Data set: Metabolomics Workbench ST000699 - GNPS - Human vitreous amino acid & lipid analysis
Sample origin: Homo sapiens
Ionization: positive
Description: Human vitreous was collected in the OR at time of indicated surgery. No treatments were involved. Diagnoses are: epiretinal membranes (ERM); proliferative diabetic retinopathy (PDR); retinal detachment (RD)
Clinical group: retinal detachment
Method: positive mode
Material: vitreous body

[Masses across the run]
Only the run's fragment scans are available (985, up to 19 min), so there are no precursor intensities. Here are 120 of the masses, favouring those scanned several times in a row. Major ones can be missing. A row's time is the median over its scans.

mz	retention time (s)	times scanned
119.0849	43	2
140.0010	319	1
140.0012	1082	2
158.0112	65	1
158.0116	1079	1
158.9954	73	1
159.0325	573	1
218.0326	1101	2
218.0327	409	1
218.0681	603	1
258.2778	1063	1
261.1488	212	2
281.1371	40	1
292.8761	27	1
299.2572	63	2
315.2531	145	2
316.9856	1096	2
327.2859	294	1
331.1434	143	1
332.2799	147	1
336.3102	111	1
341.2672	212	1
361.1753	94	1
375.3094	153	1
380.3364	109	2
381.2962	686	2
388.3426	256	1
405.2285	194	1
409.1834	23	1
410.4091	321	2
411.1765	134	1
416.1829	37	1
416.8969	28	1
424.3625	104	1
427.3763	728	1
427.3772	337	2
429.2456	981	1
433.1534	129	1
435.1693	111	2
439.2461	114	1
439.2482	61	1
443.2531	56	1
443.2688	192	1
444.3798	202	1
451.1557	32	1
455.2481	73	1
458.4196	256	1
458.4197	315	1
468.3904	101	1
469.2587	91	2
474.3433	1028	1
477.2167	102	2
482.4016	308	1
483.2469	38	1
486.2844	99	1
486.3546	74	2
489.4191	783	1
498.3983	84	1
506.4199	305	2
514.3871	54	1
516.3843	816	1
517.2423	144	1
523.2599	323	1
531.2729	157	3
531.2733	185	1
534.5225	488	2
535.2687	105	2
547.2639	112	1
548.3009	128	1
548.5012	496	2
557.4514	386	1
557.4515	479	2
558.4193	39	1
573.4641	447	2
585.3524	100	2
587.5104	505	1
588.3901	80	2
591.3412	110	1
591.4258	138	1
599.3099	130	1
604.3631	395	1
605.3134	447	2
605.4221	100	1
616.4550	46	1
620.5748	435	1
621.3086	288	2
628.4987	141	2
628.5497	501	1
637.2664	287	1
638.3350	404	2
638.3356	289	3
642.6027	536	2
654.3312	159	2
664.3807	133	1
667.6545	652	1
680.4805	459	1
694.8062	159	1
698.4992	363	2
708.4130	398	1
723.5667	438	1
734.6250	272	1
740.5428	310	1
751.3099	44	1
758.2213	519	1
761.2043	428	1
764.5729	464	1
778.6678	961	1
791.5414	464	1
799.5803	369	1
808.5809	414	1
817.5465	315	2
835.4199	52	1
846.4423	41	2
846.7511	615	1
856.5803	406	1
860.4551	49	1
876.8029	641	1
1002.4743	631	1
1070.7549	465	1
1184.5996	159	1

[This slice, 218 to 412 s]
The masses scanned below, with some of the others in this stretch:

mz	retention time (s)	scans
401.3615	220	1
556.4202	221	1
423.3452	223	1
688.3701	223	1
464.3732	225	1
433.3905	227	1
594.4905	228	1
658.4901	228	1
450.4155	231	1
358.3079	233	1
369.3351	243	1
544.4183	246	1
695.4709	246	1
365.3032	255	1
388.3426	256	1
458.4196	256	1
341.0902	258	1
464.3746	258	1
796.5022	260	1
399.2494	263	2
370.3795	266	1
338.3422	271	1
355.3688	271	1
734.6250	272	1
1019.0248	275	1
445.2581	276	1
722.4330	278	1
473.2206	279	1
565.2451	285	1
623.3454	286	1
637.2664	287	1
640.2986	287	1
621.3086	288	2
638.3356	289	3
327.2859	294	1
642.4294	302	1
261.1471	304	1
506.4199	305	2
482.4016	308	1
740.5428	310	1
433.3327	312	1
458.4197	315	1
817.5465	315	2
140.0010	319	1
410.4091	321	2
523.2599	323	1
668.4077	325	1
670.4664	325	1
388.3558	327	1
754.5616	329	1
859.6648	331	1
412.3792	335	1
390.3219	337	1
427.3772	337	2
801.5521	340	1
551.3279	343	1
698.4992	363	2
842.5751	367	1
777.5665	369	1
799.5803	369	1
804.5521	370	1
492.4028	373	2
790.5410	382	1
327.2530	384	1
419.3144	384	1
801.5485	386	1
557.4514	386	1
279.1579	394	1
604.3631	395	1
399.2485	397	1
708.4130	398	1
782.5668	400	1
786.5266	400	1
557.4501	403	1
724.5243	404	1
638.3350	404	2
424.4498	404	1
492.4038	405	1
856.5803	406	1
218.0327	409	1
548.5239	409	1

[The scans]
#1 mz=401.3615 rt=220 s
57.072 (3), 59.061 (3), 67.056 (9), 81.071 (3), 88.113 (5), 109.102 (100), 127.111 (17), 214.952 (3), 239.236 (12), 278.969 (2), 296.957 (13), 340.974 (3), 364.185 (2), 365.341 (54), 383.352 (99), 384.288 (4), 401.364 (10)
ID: Likely formula C24H48O4 ([M+H]+, ion C24H49O4+). Confidence 0.99. Class: Fatty Acyls.
Peak formulas, by exact mass: 109.102 C8H13+; 127.111 C8H15O+; 239.236 C16H31O+; 365.341 C24H45O2+ (loss of 2 H2O); 383.352 C24H47O3+ (loss of H2O); 401.364 C24H49O4+ precursor

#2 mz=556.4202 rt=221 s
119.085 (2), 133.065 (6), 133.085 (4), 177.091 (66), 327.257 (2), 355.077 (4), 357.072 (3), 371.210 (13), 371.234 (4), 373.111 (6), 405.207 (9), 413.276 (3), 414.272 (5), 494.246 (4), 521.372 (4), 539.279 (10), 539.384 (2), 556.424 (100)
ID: Ranked ion formulas (unconfirmed): C31H58NO7+ 0.25.

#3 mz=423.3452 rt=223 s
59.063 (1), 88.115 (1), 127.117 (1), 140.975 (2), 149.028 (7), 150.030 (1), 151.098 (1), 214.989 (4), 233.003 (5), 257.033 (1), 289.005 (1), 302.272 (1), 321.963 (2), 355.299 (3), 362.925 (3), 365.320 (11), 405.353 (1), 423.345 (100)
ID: Appears at about the same time as scan 1, and the two masses fit one molecule, C24H48O4, as [M+H]+ there and [M+Na]+ here. So this ion is probably C24H48NaO4+.

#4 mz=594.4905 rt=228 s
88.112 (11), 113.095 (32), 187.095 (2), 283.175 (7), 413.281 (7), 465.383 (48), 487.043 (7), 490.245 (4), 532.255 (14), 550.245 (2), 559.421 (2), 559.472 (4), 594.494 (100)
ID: Fragments with one fitting formula: 88.112 C5H14N+. Ranked ion formulas (unconfirmed): C32H68NO8+ 0.14.

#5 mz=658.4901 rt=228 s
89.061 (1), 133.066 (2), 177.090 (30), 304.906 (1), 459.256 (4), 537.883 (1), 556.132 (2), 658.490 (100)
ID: Ranked ion formulas (unconfirmed): C36H68NO9+ 0.17.

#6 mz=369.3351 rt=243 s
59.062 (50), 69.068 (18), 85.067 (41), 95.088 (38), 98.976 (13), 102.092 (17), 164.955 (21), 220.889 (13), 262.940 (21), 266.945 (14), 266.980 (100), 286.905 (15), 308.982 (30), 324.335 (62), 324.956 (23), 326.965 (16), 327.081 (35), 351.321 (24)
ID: Fragments with one fitting formula: 69.068 C5H9+, 59.062 C2H7N2+.

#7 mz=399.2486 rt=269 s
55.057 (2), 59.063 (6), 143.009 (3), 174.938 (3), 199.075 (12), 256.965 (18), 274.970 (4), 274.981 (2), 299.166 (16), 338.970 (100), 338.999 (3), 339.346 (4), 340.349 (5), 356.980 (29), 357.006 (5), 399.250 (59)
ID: Tentative composition C18H40O7P+. Much of the strong signal is not assigned to this ion.

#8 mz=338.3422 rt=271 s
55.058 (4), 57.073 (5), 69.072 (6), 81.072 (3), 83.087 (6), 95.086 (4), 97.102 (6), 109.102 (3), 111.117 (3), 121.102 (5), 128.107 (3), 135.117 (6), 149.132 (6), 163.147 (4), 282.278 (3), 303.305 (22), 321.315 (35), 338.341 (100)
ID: Lipid FA 22:1 amide (C22H43NO, [M+H]+), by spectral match. Double-bond position and branching are not determined. Class: fatty acid amide.
Peak formulas, by exact mass: 81.072 C6H9+; 83.087 C6H11+; 95.086 C7H11+; 97.102 C7H13+; 109.102 C8H13+; 111.117 C8H15+; 121.102 C9H13+; 128.107 C7H14NO+; 135.117 C10H15+; 149.132 C11H17+; 163.147 C12H19+; 303.305 C22H39+ (loss of H2O + NH3); 321.315 C22H41O+ (loss of NH3); 338.341 C22H44NO+ precursor

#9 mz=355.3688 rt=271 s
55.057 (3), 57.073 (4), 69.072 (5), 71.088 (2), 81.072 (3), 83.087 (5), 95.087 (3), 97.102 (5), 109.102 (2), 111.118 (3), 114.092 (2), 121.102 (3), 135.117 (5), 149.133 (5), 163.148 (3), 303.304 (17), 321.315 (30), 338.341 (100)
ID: Appears at about the same time as scan 8, and the two masses fit one molecule, C22H43NO, as [M+H]+ there and [M+NH4]+ here. So this ion is probably C22H47N2O+.
Peak formulas, by exact mass: 83.087 C6H11+; 97.102 C7H13+; 135.117 C10H15+; 149.133 C11H17+; 338.341 C22H44NO+ (loss of NH3)

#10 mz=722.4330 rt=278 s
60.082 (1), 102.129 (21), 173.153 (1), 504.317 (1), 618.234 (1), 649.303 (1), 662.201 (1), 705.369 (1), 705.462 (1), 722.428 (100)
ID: Fragments with one fitting formula: 102.129 C6H16N+. Ranked ion formulas (unconfirmed): C35H64NO14+ 0.11.

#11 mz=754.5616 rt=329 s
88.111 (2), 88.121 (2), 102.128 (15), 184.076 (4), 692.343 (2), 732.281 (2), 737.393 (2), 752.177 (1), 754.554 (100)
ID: Fragments with one fitting formula: 102.128 C6H16N+, 88.111 C5H14N+. Ranked ion formulas (unconfirmed): C46H76NO7+ 0.11.

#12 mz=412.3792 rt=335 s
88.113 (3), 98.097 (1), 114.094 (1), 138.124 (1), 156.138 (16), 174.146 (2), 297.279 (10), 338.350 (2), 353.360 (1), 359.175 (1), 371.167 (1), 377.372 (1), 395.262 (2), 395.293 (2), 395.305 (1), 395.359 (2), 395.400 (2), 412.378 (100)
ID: Composition C25H50NO3+; not identified further. Confidence 0.93.
Peak formulas, by exact mass: 88.113 C5H14N+; 98.097 C6H12N+; 156.138 C9H18NO+; 297.279 C19H37O2+; 412.378 C25H50NO3+ precursor

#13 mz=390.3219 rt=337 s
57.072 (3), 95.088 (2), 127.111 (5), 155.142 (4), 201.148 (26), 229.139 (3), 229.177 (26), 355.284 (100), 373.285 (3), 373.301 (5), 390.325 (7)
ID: Tentative composition C21H44NO5+.
Peak formulas, by exact mass: 127.111 C8H15O+; 155.142 C10H19O+; 201.148 C11H21O3+; 355.284 C21H39O4+ (loss of H2O + NH3); 390.325 C21H44NO5+ precursor

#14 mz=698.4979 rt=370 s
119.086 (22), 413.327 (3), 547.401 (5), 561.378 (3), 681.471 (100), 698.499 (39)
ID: Tentative composition C42H68NO7+. Confidence 0.58.
Chance of each structure for C42H64O7 [M+NH4]+: CCCCCCCCCCCCCCCCCC(=O)OCC(O)C1OC(c2ccc(C)c(C)c2)OC2COC(c3ccc(C)c(C)c3)OC21 0.14; something else 0.86
Peak formulas, by exact mass: 119.086 C9H11+; 547.401 C33H55O6+; 681.471 C42H65O7+ (loss of NH3); 698.499 C42H68NO7+ precursor

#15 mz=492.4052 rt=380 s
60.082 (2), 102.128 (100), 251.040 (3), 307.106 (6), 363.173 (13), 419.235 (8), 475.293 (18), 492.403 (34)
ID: Fragments with one fitting formula: 102.128 C6H16N+. Ranked ion formulas (unconfirmed): C30H54NO4+ 0.29.

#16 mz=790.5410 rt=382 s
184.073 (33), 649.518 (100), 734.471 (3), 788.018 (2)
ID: Tentative composition C45H77NO8P+.

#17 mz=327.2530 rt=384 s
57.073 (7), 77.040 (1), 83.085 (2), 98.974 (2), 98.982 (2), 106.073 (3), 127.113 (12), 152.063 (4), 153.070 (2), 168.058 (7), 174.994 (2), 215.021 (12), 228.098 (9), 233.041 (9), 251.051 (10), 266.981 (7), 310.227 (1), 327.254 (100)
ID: Tentative composition C19H35O4+. The call may need more than this one scan.

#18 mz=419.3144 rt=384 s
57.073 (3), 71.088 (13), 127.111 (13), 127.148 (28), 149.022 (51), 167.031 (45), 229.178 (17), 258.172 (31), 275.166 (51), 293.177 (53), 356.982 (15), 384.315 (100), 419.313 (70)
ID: Likely formula C26H42O4 ([M+H]+, ion C26H43O4+). Confidence 0.94. Class: Benzene and substituted derivatives.
Chance of each structure for C26H42O4 [M+H]+: Bis(3,5,5-trimethylhexyl) phthalate, CC(CCOC(=O)c1ccccc1C(=O)OCCC(C)CC(C)(C)C)CC(C)(C)C 0.08; Diisononyl phthalate, CC(C)CCCCCCOC(=O)c1ccccc1C(=O)OCCCCCCC(C)C 0.06; something else 0.86
Peak formulas, by exact mass: 127.111 C8H15O+; 127.148 C9H19+; 149.022 C8H5O3+; 229.178 C13H25O3+; 275.166 C17H23O3+; 293.177 C17H25O4+; 419.313 C26H43O4+ precursor

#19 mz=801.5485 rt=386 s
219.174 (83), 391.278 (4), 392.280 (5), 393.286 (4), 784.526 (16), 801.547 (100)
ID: Tentative composition C48H73N4O6+. Confidence 0.64.
Peak formulas, by exact mass: 219.174 C15H23O+; 392.280 C23H38NO4+; 784.526 C48H70N3O6+ (loss of NH3); 801.547 C48H73N4O6+ precursor

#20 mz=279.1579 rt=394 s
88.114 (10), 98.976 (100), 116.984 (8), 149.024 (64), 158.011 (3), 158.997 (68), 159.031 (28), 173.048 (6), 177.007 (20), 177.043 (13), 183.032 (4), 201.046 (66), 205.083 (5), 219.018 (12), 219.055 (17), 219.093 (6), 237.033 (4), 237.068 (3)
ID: Likely calcium adduct ion: CaC10H27N2O4+. Confidence 0.73.

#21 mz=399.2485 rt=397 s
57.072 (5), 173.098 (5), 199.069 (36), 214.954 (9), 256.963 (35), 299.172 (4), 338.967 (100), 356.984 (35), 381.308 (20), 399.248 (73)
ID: Tentative composition C18H40O7P+. Much of the strong signal is not assigned to this ion.

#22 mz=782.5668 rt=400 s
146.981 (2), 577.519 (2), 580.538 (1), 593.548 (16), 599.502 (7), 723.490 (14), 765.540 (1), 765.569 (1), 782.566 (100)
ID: Likely formula C42H82NO8P ([M+Na]+, ion C42H82NNaO8P+). Confidence 0.91. Class: Glycerophospholipids.
Peak formulas, by exact mass: 146.981 C2H5NaO4P+; 580.538 C38H71NNaO+; 723.490 C39H73NaO8P+ (loss of C3H9N); 765.540 C42H79NaO8P+ (loss of NH3); 782.566 C42H82NNaO8P+ precursor

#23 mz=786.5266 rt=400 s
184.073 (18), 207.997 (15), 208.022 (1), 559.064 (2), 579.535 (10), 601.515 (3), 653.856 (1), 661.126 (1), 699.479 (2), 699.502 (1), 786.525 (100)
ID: Composition C40H78NNaO10P+; not identified further. Confidence 0.97. Class: Glycerophospholipids.
Peak formulas, by exact mass: 207.997 C3H8NNaO6P+; 786.525 C40H78NNaO10P+ precursor

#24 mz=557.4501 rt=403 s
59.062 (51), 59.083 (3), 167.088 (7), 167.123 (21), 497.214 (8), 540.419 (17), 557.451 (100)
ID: Composition C31H61N2O6+; not identified further. Another ion of the same compound would help confirm this.

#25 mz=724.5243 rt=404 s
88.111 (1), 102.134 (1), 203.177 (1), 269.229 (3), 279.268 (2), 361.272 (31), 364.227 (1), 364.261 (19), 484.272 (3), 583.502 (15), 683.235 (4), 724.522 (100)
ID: Tentatively the lipid PE O-36:5 (C41H74NO7P, [M+H]+). Confidence 0.57.
Peak formulas, by exact mass: 203.177 C15H23+; 269.229 C20H29+; 279.268 C19H35O+; 361.272 C23H37O3+; 724.522 C41H75NO7P+ precursor

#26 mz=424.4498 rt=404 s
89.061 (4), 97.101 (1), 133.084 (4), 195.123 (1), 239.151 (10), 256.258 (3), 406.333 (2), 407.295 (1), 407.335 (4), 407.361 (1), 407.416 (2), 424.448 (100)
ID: Tentative composition C28H58NO+. The call may need more than this one scan.

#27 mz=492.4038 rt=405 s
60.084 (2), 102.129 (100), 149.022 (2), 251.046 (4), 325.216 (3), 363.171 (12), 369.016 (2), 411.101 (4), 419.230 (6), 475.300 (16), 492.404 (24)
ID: Fragments with one fitting formula: 102.129 C6H16N+. Ranked ion formulas (unconfirmed): C30H54NO4+ 0.09.

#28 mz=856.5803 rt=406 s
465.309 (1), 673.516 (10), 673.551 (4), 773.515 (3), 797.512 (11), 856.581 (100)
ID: Likely the lipid PC 40:6 (C48H84NO8P, [M+Na]+). Confidence 0.75.
Peak formulas, by exact mass: 797.512 C45H75NaO8P+ (loss of C3H9N); 856.581 C48H84NNaO8P+ precursor

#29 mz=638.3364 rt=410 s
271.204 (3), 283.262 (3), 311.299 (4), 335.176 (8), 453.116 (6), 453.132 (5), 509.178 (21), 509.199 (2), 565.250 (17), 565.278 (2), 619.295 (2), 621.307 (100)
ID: Tentative composition C33H54NO7P2+. Confidence 0.59.
Chance of each structure for C33H50O7P2 [M+NH4]+: CC(C)(C)c1ccc(OP2OCC3(CO2)COP(=O)(Oc2ccc(C(C)(C)C)cc2C(C)(C)C)OC3)c(C(C)(C)C)c1 0.21; something else 0.79
Peak formulas, by exact mass: 565.250 C29H43O7P2+ (loss of C4H11N); 621.307 C33H51O7P2+ (loss of NH3)

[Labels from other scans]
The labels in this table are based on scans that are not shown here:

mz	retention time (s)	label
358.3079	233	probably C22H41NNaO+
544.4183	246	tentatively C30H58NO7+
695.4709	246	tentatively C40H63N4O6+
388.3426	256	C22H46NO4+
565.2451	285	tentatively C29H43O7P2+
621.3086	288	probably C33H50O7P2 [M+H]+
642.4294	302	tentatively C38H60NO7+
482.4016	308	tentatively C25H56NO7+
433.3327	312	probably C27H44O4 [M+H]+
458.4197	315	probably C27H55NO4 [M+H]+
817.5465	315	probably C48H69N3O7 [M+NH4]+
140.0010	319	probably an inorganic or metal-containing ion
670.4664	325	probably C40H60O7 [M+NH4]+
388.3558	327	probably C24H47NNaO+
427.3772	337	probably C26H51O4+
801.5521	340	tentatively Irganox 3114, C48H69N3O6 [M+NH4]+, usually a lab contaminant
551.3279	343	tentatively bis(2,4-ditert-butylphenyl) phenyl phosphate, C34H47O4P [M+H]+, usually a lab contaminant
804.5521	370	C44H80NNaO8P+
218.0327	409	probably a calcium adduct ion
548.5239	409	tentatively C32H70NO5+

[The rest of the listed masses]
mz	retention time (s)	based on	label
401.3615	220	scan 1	probably C24H48O4 [M+H]+
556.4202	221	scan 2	unknown
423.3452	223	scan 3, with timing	probably [M+Na]+ of the molecule that gives 401.3615 (C24H48O4)
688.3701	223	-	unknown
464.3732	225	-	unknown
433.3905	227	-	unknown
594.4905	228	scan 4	unknown
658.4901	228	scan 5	unknown
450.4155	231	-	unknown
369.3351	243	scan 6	unknown
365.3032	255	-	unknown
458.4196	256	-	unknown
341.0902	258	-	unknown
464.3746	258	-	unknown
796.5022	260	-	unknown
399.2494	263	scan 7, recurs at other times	tentatively C18H40O7P+ (the spectrum may be mixed) (perhaps background, or a peak's tail)
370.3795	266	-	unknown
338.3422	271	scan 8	putatively FA 22:1 amide, C22H43NO [M+H]+, usually a lab contaminant
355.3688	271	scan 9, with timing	probably [M+NH4]+ of the molecule that gives 338.3422 (putatively FA 22:1 amide), usually a lab contaminant
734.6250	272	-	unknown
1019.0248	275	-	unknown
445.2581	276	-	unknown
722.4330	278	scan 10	unknown
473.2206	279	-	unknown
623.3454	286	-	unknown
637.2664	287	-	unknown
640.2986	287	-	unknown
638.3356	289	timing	probably [M+NH4]+ of the molecule that gives 621.3086 (C33H50O7P2)
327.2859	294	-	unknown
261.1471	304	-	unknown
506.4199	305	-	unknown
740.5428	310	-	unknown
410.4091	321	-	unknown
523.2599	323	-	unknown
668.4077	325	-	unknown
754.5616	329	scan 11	unknown
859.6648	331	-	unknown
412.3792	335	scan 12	C25H50NO3+
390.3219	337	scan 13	tentatively C21H44NO5+
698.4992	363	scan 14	tentatively C42H68NO7+
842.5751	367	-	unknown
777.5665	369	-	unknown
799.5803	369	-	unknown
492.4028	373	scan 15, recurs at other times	unknown (perhaps background, or a peak's tail)
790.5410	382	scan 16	tentatively C45H77NO8P+
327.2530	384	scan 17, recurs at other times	tentatively C19H35O4+ (perhaps background, or a peak's tail)
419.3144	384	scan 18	probably C26H42O4 [M+H]+
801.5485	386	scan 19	tentatively C48H73N4O6+
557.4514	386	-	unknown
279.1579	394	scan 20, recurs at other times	probably a calcium adduct ion (perhaps background, or a peak's tail)
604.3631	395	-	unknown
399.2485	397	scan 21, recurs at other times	tentatively C18H40O7P+ (the spectrum may be mixed) (perhaps background, or a peak's tail)
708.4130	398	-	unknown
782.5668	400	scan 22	probably C42H82NO8P [M+Na]+
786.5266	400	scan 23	C40H78NNaO10P+
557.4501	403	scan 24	probably C31H61N2O6+
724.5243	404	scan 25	tentatively PE O-36:5, C41H74NO7P [M+H]+
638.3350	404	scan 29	tentatively C33H54NO7P2+
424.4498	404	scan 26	tentatively C28H58NO+
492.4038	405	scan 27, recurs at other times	unknown (perhaps background, or a peak's tail)
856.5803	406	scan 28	likely PC 40:6, C48H84NO8P [M+Na]+

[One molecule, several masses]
- At 220 s, 2 masses probably come from one molecule, C24H48O4: 401.3615 [M+H]+ and 423.3452 [M+Na]+.
- At 271 s, 2 masses probably come from one molecule, putatively FA 22:1 amide (C22H43NO), usually a lab contaminant: 338.3422 [M+H]+ and 355.3688 [M+NH4]+.
- At 288 s, 2 masses probably come from one molecule, C33H50O7P2: 621.3086 [M+H]+ and 638.3356 [M+NH4]+.